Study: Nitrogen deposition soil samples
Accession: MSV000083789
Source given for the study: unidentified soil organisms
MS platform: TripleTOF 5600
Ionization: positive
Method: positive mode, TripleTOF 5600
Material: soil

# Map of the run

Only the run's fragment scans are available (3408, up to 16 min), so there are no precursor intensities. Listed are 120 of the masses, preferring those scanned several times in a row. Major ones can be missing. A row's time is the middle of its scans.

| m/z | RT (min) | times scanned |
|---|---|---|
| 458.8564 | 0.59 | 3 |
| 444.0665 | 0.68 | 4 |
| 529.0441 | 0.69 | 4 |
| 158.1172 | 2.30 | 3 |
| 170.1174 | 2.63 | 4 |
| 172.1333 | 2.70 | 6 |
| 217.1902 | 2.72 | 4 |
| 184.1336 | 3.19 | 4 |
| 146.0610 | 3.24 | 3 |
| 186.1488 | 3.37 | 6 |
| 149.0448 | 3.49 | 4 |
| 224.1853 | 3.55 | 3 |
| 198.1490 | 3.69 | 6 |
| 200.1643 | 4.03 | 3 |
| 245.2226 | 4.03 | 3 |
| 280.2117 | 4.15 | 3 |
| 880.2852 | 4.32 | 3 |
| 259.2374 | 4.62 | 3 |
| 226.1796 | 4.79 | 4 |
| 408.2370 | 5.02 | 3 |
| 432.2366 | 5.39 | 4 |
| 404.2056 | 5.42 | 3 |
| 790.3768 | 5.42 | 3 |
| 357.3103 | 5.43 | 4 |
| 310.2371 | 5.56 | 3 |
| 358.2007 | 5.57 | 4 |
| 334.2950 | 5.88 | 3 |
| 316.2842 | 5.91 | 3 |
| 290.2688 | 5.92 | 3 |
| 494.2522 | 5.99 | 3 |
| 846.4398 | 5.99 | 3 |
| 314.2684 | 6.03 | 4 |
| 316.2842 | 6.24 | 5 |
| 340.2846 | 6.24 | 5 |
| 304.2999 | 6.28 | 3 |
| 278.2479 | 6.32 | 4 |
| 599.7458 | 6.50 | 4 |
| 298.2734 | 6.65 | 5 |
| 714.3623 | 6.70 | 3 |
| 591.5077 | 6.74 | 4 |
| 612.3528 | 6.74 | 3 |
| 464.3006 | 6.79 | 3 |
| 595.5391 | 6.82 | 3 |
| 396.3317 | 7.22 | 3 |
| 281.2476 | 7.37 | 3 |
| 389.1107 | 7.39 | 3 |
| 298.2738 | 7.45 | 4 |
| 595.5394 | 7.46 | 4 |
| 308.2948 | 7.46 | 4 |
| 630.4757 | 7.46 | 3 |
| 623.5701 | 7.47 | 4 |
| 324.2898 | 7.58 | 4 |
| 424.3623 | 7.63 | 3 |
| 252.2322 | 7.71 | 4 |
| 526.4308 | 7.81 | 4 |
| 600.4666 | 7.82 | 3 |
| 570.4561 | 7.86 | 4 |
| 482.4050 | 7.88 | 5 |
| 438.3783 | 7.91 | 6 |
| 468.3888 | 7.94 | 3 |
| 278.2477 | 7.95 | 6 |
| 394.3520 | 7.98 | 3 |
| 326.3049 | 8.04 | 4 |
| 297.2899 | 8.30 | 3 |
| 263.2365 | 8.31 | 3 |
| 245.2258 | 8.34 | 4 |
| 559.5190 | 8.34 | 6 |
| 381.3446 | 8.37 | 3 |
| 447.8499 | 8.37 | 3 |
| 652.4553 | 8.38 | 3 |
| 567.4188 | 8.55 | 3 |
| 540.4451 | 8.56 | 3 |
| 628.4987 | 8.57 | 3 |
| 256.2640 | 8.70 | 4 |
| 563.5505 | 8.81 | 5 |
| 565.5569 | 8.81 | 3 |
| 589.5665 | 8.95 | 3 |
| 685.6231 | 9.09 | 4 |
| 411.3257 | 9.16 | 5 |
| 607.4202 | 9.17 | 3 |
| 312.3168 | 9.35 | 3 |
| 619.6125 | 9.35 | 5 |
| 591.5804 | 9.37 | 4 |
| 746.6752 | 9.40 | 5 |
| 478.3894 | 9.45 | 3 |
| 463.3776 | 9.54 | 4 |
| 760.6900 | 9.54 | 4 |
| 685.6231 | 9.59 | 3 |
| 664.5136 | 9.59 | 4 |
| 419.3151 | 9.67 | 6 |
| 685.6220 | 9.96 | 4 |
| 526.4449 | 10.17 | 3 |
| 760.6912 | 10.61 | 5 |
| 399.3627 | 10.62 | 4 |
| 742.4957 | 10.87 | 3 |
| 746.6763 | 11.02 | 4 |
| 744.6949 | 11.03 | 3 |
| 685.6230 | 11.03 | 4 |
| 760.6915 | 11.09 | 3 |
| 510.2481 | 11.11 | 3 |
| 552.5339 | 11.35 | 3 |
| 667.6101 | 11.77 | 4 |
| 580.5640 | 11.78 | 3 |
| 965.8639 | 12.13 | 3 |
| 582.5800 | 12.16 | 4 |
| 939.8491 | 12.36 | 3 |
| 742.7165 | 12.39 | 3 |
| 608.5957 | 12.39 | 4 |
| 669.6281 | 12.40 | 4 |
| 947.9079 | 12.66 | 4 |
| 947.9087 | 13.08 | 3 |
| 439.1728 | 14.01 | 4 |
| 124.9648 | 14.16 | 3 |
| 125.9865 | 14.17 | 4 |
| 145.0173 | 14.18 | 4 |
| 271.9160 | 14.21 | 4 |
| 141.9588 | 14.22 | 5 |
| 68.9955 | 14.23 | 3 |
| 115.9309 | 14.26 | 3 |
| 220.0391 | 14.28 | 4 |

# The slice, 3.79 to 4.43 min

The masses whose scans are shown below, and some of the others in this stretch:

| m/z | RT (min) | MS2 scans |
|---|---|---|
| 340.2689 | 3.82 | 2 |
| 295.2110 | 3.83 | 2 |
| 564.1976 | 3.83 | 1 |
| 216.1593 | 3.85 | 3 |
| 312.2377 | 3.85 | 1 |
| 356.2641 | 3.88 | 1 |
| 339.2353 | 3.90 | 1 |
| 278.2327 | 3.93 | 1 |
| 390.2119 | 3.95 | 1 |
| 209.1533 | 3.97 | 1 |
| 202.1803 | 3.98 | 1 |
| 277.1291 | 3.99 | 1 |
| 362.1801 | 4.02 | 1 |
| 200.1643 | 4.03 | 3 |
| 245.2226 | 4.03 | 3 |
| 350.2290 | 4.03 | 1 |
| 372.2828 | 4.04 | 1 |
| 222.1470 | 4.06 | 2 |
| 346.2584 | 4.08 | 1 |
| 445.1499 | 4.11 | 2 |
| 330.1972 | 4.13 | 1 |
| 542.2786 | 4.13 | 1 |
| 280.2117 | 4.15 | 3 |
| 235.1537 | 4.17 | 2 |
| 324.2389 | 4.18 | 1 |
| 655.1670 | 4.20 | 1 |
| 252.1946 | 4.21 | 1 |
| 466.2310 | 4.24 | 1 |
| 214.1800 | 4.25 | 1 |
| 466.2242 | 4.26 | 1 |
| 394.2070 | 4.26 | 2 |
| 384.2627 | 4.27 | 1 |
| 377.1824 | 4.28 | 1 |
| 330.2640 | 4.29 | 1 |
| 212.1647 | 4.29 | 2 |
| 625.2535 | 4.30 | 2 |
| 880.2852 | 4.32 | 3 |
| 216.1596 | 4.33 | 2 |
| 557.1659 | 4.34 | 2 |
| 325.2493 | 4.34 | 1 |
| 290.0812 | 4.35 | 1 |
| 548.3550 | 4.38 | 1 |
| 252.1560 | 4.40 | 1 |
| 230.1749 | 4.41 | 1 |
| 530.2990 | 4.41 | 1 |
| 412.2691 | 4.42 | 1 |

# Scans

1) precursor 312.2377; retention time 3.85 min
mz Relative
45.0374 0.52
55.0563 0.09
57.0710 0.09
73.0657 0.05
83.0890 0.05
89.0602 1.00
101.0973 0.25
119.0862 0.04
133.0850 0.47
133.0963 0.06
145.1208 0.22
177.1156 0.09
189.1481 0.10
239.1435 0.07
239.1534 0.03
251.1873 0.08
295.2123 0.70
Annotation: Likely formula C14H30O6 ([M+NH4]+, ion C14H34NO6+). Class: Organooxygen compounds. A better scan would help confirm this.
Structure candidates for C14H30O6 [M+NH4]+, most likely first: 0.37 2-[2-[2-[2-(2-butoxyethoxy)ethoxy]ethoxy]ethoxy]ethanol, CCCCOCCOCCOCCOCCOCCO | 0.63 other
Peak formulas, by exact mass: 295.2123 C14H31O6+ loss of NH3 | 251.1873 C12H27O5+ loss of C2H7NO | 119.0862 C9H11+ | 101.0973 C6H13O+ | 89.0602 C4H9O2+ | 73.0657 C4H9O+ | 57.0710 C4H9+

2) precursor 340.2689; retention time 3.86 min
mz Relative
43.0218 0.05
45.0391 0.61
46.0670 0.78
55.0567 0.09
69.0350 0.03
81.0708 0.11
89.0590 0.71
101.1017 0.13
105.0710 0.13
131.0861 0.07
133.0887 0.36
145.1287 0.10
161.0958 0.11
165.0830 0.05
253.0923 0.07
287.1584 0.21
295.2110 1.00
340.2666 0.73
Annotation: Neutral losses: C2H7N to 295.2110. By mass alone: 131.0861 C10H11+, 105.0710 C8H9+, 89.0590 C4H9O2+, 81.0708 C6H9+. Possible markers: 89.0590 (polyethylene glycol unit).

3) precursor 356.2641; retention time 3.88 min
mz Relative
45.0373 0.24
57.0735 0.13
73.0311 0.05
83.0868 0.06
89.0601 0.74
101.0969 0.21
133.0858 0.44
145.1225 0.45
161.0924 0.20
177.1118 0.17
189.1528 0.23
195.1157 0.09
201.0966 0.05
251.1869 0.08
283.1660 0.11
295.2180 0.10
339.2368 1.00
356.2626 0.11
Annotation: [M+NH4]+ of C16H34O7; best candidate, uncertain: CCCCOCCOCCOCCOCCOCCOCCO. Class: Organooxygen compounds.
Structure candidates for C16H34O7 [M+NH4]+, most likely first: 0.66 CCCCOCCOCCOCCOCCOCCOCCO | 0.03 CC(C)COCCOCCOCCOCCOCCOCCO | 0.31 other
Peak formulas, by exact mass: 356.2626 C16H38NO7+ (precursor) | 339.2368 C16H35O7+ loss of NH3 | 251.1869 C12H27O5+ | 177.1118 C8H17O4+ | 145.1225 C8H17O2+ | 133.0858 C6H13O3+ | 101.0969 C6H13O+ | 89.0601 C4H9O2+

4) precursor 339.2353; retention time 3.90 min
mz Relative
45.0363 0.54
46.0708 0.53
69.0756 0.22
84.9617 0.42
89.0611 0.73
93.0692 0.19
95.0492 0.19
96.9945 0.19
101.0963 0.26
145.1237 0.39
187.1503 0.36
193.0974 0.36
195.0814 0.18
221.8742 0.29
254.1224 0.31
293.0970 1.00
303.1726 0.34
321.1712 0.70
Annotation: Comes out with scan 3, and the two masses fit one molecule, C16H34O7, as [M+NH4]+ there and [M+H]+ here. Without that clue: Not annotated.

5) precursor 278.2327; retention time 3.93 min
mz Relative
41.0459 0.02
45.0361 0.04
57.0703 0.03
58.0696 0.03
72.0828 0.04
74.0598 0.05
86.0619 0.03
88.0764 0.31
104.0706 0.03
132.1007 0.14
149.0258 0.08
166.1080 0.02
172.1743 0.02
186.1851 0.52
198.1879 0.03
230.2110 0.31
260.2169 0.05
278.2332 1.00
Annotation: Likely formula C14H31NO4 ([M+H]+, ion C14H32NO4+). Class: Organonitrogen compounds.
Structure candidates for C14H31NO4 [M+H]+, most likely first: 0.18 CCCCCCCC[N+]([O-])(CCO)CCOCCO (in silico) | 0.04 3-[2,3-dihydroxypropyl(octyl)amino]propane-1,2-diol, CCCCCCCCN(CC(O)CO)CC(O)CO | 0.78 other
Peak formulas, by exact mass: 278.2332 C14H32NO4+ (precursor) | 230.2110 C13H28NO2+ loss of CH4O2 | 186.1851 C11H24NO+ loss of C3H8O3 | 166.1080 C6H16NO4+ | 104.0706 C4H10NO2+ | 88.0764 C4H10NO+ | 74.0598 C3H8NO+ | 57.0703 C4H9+

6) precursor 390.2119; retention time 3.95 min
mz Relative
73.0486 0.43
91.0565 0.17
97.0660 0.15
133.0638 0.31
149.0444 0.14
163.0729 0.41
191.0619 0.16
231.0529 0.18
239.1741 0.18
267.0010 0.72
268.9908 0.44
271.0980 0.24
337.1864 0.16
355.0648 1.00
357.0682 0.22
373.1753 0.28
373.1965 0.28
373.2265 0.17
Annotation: Not annotated.

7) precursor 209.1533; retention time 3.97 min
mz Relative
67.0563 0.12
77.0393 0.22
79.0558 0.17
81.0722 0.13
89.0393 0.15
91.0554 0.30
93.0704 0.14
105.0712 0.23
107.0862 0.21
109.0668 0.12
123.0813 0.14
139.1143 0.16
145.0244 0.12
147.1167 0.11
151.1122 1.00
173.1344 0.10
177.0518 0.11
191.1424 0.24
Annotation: Likely formula C13H20O2 ([M+H]+, ion C13H21O2+).
Peak formulas, by exact mass: 191.1424 C13H19O+ loss of H2O | 151.1122 C10H15O+ loss of C3H6O | 147.1167 C11H15+ loss of C2H6O2 | 123.0813 C8H11O+ loss of C5H10O | 107.0862 C8H11+ | 93.0704 C7H9+ | 91.0554 C7H7+ | 89.0393 C7H5+ | 77.0393 C6H5+

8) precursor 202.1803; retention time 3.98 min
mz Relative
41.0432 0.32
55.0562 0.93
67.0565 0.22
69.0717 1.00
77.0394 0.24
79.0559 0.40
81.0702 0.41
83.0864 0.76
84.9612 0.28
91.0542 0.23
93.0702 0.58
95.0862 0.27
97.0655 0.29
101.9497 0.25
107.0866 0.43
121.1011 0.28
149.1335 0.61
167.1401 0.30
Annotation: Likely formula C11H23NO2 ([M+H]+, ion C11H24NO2+).

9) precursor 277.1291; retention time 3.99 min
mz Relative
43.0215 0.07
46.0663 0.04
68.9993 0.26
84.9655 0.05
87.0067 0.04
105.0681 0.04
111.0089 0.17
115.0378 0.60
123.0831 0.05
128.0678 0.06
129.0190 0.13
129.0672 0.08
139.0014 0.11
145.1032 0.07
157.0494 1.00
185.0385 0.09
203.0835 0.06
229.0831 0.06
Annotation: By mass alone: 129.0190 C5H5O4+. Candidate ion formulas, none certain: C13H17N4O3+, score 0.08.

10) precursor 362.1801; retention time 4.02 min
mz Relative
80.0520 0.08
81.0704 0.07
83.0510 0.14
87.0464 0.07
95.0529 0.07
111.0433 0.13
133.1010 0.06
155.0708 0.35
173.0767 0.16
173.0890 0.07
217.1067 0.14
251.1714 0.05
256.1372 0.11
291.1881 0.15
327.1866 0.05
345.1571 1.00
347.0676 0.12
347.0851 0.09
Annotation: Likely formula C16H24O8 ([M+NH4]+, ion C16H28NO8+). A better scan would help confirm this.
Structure candidates for C16H24O8 [M+NH4]+, most likely first: 0.48 1,4,11,14-tetraoxacycloicosane-5,10,15,20-tetrone, O=C1CCCCC(=O)OCCOC(=O)CCCCC(=O)OCCO1 | 0.03 1,6,11,16-tetraoxacycloicosane-2,5,12,15-tetrone, O=C1CCC(=O)OCCCCOC(=O)CCC(=O)OCCCCO1 | 0.49 other
Peak formulas, by exact mass: 345.1571 C16H25O8+ loss of NH3 | 217.1067 C10H17O5+ | 155.0708 C8H11O3+ | 133.1010 C10H13+ | 111.0433 C6H7O2+ | 81.0704 C6H9+

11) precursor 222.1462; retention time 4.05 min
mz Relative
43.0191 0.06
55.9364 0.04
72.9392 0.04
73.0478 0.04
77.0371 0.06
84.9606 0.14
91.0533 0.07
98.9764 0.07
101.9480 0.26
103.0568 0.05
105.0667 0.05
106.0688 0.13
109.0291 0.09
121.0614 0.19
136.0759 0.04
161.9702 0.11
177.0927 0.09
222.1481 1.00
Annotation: Ion formula C11H21NNaO2+; adduct and structure open. This ion alone may not settle the call.

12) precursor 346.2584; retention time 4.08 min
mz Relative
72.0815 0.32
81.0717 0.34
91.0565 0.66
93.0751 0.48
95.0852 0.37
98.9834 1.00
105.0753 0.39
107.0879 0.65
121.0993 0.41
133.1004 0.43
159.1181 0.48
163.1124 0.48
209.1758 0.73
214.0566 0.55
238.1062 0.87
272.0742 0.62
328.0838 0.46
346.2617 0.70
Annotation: Tentative composition C18H36NO5+. The call may need more than this one scan.

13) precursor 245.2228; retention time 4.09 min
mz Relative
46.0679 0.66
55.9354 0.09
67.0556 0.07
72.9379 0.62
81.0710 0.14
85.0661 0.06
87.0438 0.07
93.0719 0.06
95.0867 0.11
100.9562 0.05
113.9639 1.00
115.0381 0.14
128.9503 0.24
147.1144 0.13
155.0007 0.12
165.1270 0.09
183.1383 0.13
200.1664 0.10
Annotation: Neutral losses: C2H7N to 200.1664. By mass alone: 87.0438 C4H7O2+.

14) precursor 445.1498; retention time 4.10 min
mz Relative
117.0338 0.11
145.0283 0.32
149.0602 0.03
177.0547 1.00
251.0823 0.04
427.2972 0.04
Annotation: [M+H]+ of C23H24O9; best candidate, uncertain: Diferuloyl glycerol, COc1cc(C=CC(=O)OCC(O)COC(=O)C=Cc2ccc(O)c(OC)c2)ccc1O. Class: Cinnamic acids and derivatives.
Structure candidates for C23H24O9 [M+H]+, most likely first: 0.59 Diferuloyl glycerol, COc1cc(C=CC(=O)OCC(O)COC(=O)C=Cc2ccc(O)c(OC)c2)ccc1O | 0.26 1,2-diferuloyl-glycerol, COc1cc(C=CC(=O)OCC(CO)OC(=O)C=Cc2ccc(O)c(OC)c2)ccc1O | 0.15 other
Peak formulas, by exact mass: 177.0547 C10H9O3+ | 145.0283 C9H5O2+ | 117.0338 C8H5O+

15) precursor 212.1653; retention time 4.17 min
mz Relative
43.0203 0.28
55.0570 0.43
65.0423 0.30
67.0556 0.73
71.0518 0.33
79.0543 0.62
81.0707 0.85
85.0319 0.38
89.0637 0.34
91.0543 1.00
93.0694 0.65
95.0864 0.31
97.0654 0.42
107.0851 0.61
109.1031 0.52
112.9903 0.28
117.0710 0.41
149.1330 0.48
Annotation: Ion formula C12H22NO2+; adduct and structure open.
Peak formulas, by exact mass: 149.1330 C11H17+ loss of CH5NO2 | 117.0710 C9H9+ | 107.0851 C8H11+ | 97.0654 C6H9O+ | 95.0864 C7H11+ | 93.0694 C7H9+ | 91.0543 C7H7+ | 81.0707 C6H9+ | 79.0543 C6H7+

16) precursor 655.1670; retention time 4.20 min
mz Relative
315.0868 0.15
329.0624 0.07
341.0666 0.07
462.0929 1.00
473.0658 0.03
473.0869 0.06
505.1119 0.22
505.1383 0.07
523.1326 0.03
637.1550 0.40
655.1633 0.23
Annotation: Neutral losses: H2O to 637.1550. Candidate ion formulas, none certain: C36H28N2NaO9+, score 0.19.

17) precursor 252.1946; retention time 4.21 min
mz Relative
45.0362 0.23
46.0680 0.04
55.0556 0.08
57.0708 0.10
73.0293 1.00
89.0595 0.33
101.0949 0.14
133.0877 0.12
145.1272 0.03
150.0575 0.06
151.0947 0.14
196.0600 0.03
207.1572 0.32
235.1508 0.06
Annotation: By mass alone: 89.0595 C4H9O2+, 73.0293 C3H5O2+, 57.0708 C4H9+. Possible markers: 89.0595 (polyethylene glycol unit).

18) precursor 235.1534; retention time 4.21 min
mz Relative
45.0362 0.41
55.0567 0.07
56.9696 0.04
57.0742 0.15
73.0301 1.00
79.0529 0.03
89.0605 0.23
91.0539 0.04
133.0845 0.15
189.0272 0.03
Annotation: Ion formula C11H23O5+; adduct and structure open. This ion alone may not settle the call. Some main peaks are unassigned, so the spectrum may be mixed.

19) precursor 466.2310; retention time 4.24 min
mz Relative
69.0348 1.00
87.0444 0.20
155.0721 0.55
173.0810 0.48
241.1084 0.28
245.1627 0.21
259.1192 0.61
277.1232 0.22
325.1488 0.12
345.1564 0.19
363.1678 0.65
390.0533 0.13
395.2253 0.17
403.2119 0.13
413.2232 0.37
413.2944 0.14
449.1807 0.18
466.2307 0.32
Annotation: By mass alone: 87.0444 C4H7O2+.

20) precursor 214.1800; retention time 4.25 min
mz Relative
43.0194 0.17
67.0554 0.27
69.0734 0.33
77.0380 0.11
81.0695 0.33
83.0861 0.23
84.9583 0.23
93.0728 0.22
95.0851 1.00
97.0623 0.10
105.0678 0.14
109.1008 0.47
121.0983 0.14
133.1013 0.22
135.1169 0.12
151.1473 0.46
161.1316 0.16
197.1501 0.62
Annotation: Ion formula C12H24NO2+; adduct and structure open.
Peak formulas, by exact mass: 151.1473 C11H19+ loss of CH5NO2 | 135.1169 C10H15+ | 133.1013 C10H13+ | 109.1008 C8H13+ | 95.0851 C7H11+ | 83.0861 C6H11+ | 81.0695 C6H9+ | 77.0380 C6H5+ | 67.0554 C5H7+

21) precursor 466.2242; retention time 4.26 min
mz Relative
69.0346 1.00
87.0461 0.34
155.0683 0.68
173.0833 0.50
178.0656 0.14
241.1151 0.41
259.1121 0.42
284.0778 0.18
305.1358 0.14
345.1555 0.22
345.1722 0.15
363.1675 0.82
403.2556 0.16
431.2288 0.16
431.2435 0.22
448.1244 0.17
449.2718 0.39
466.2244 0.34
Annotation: Tentative composition C20H36NO11+. A better scan would help confirm this.

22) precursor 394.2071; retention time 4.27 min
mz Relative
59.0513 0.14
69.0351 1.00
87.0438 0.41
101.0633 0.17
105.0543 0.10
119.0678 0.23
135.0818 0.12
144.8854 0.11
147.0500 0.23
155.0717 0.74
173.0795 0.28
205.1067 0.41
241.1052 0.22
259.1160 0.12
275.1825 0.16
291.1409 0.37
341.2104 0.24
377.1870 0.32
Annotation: By mass alone: 105.0543 C4H9O3+, 87.0438 C4H7O2+.

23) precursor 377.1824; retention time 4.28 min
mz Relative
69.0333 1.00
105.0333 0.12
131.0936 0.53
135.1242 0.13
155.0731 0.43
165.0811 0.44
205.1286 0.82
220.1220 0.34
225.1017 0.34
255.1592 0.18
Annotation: Tentative composition C17H29O9+. A better scan would help confirm this.

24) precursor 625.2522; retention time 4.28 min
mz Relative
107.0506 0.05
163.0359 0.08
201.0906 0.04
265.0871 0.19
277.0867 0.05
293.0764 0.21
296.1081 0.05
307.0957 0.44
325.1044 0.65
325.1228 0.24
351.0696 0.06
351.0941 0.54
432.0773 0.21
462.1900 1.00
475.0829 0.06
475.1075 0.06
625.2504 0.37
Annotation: [M+H]+ of C36H36N2O8; probably Grossamide or its isomer, COc1cc(C2Oc3c(OC)cc(C=CC(=O)NCCc4ccc(O)cc4)cc3C2C(=O)NCCc2ccc(O)cc2)ccc1O or a near isomer. Class: 2-arylbenzofuran flavonoids.
Structure candidates for C36H36N2O8 [M+H]+, most likely first: 0.48 Grossamide or its isomer, COc1cc(C2Oc3c(OC)cc(C=CC(=O)NCCc4ccc(O)cc4)cc3C2C(=O)NCCc2ccc(O)cc2)ccc1O | 0.03 COc1cc(C=C(Oc2ccc(C=CC(=O)NCCc3ccc(O)cc3)cc2OC)C(=O)NCCc2ccc(O)cc2)ccc1O | 0.49 other
Peak formulas, by exact mass: 625.2504 C36H37N2O8+ (precursor) | 462.1900 C27H28NO6+ | 351.0941 C16H17NO8+• | 325.1228 C23H17O2+ | 325.1044 C14H17N2O7+ | 307.0957 C19H15O4+ | 296.1081 C21H14NO+ | 293.0764 C13H13N2O6+ | 277.0867 C18H13O3+ | 265.0871 C17H13O3+ | 201.0906 C13H13O2+ | 163.0359 C4H7N2O5+

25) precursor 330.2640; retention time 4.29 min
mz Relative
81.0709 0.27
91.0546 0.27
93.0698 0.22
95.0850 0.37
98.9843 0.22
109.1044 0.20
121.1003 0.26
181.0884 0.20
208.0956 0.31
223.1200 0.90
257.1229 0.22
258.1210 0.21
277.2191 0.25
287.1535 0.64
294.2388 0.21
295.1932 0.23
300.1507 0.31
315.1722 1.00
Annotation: Tentative composition C18H36NO4+.

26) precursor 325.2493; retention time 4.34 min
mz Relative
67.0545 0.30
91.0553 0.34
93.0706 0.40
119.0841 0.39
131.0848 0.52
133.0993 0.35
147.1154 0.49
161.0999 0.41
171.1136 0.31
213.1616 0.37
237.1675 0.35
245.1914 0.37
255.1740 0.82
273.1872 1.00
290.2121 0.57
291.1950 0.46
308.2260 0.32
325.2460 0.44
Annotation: Tentative composition C18H33N2O3+. A better scan would help confirm this.

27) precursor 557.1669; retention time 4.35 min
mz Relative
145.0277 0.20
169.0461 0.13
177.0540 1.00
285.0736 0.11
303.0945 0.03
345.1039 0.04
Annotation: Ion formula C28H29O12+; adduct and structure open. Class: Cinnamic acids and derivatives.
Peak formulas, by exact mass: 177.0540 C10H9O3+ | 145.0277 C9H5O2+

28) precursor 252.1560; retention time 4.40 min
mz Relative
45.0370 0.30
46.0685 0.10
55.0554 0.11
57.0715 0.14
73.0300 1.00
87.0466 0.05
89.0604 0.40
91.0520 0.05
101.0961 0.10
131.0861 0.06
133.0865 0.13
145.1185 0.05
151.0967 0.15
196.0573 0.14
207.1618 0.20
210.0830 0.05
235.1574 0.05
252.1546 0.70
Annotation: By mass alone: 133.0865 C6H13O3+, 89.0604 C4H9O2+. Possible markers: 89.0604 (polyethylene glycol unit).

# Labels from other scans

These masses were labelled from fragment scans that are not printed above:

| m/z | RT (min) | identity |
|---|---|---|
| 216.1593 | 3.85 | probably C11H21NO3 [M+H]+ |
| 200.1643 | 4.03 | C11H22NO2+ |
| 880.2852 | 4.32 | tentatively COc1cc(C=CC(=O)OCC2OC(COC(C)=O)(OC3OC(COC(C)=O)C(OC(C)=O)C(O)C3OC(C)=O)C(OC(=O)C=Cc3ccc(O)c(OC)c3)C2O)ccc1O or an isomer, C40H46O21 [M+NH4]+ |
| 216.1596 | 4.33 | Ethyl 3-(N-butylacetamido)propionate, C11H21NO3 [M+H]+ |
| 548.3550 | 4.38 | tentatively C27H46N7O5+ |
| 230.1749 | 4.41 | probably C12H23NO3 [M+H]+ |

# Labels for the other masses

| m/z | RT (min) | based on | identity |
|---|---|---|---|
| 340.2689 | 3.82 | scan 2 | unassigned |
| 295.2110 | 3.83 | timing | probably [M+H]+ of the molecule that gives 312.2377 (C14H30O6) |
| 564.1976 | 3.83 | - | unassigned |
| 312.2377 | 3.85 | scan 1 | probably C14H30O6 [M+NH4]+ |
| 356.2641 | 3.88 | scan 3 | tentatively CCCCOCCOCCOCCOCCOCCOCCO, C16H34O7 [M+NH4]+, usually a lab contaminant |
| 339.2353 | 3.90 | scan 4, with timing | probably [M+H]+ of the molecule that gives 356.2641 (tentatively CCCCOCCOCCOCCOCCOCCOCCO), usually a lab contaminant |
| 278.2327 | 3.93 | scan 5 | probably C14H31NO4 [M+H]+ |
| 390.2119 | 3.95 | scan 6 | unassigned |
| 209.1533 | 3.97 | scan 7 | probably C13H20O2 [M+H]+ |
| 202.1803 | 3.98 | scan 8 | probably C11H23NO2 [M+H]+ |
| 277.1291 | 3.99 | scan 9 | unassigned |
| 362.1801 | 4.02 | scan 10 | probably C16H24O8 [M+NH4]+ |
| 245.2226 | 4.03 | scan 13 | unassigned |
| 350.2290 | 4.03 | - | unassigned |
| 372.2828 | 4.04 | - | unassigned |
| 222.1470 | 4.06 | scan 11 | probably C11H21NNaO2+ |
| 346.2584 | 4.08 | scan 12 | tentatively C18H36NO5+ |
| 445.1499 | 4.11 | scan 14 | tentatively Diferuloyl glycerol, C23H24O9 [M+H]+ |
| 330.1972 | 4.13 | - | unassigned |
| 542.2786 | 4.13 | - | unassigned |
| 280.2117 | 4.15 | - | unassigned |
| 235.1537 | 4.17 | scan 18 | probably C11H23O5+ (the spectrum may be mixed) |
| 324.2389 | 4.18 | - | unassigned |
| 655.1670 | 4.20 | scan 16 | unassigned |
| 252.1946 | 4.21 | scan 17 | unassigned |
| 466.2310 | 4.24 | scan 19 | unassigned |
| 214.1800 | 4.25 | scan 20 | C12H24NO2+ |
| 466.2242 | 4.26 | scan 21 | tentatively C20H36NO11+ |
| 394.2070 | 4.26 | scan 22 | unassigned |
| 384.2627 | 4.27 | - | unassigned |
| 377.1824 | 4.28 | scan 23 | tentatively C17H29O9+ |
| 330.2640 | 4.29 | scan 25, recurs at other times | tentatively C18H36NO4+ (perhaps background, or a peak's tail) |
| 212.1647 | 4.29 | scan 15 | C12H22NO2+ |
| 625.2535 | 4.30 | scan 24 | likely Grossamide or its isomer, C36H36N2O8 [M+H]+ |
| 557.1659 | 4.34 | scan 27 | C28H29O12+ |
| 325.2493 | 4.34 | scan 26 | tentatively C18H33N2O3+ |
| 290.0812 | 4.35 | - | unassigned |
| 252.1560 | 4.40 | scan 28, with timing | probably [M+Na]+ of the molecule that gives 230.1749 (C12H23NO3) |
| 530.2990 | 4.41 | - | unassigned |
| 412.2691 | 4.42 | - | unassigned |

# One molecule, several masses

- At 3.85 min, 2 masses probably come from one molecule, C14H30O6: 312.2377 [M+NH4]+ and 295.2110 [M+H]+.
- At 3.88 min, 2 masses probably come from one molecule, tentatively CCCCOCCOCCOCCOCCOCCOCCO (C16H34O7), usually a lab contaminant: 356.2641 [M+NH4]+ and 339.2353 [M+H]+.
- At 4.41 min, 2 masses probably come from one molecule, C12H23NO3: 230.1749 [M+H]+ and 252.1560 [M+Na]+.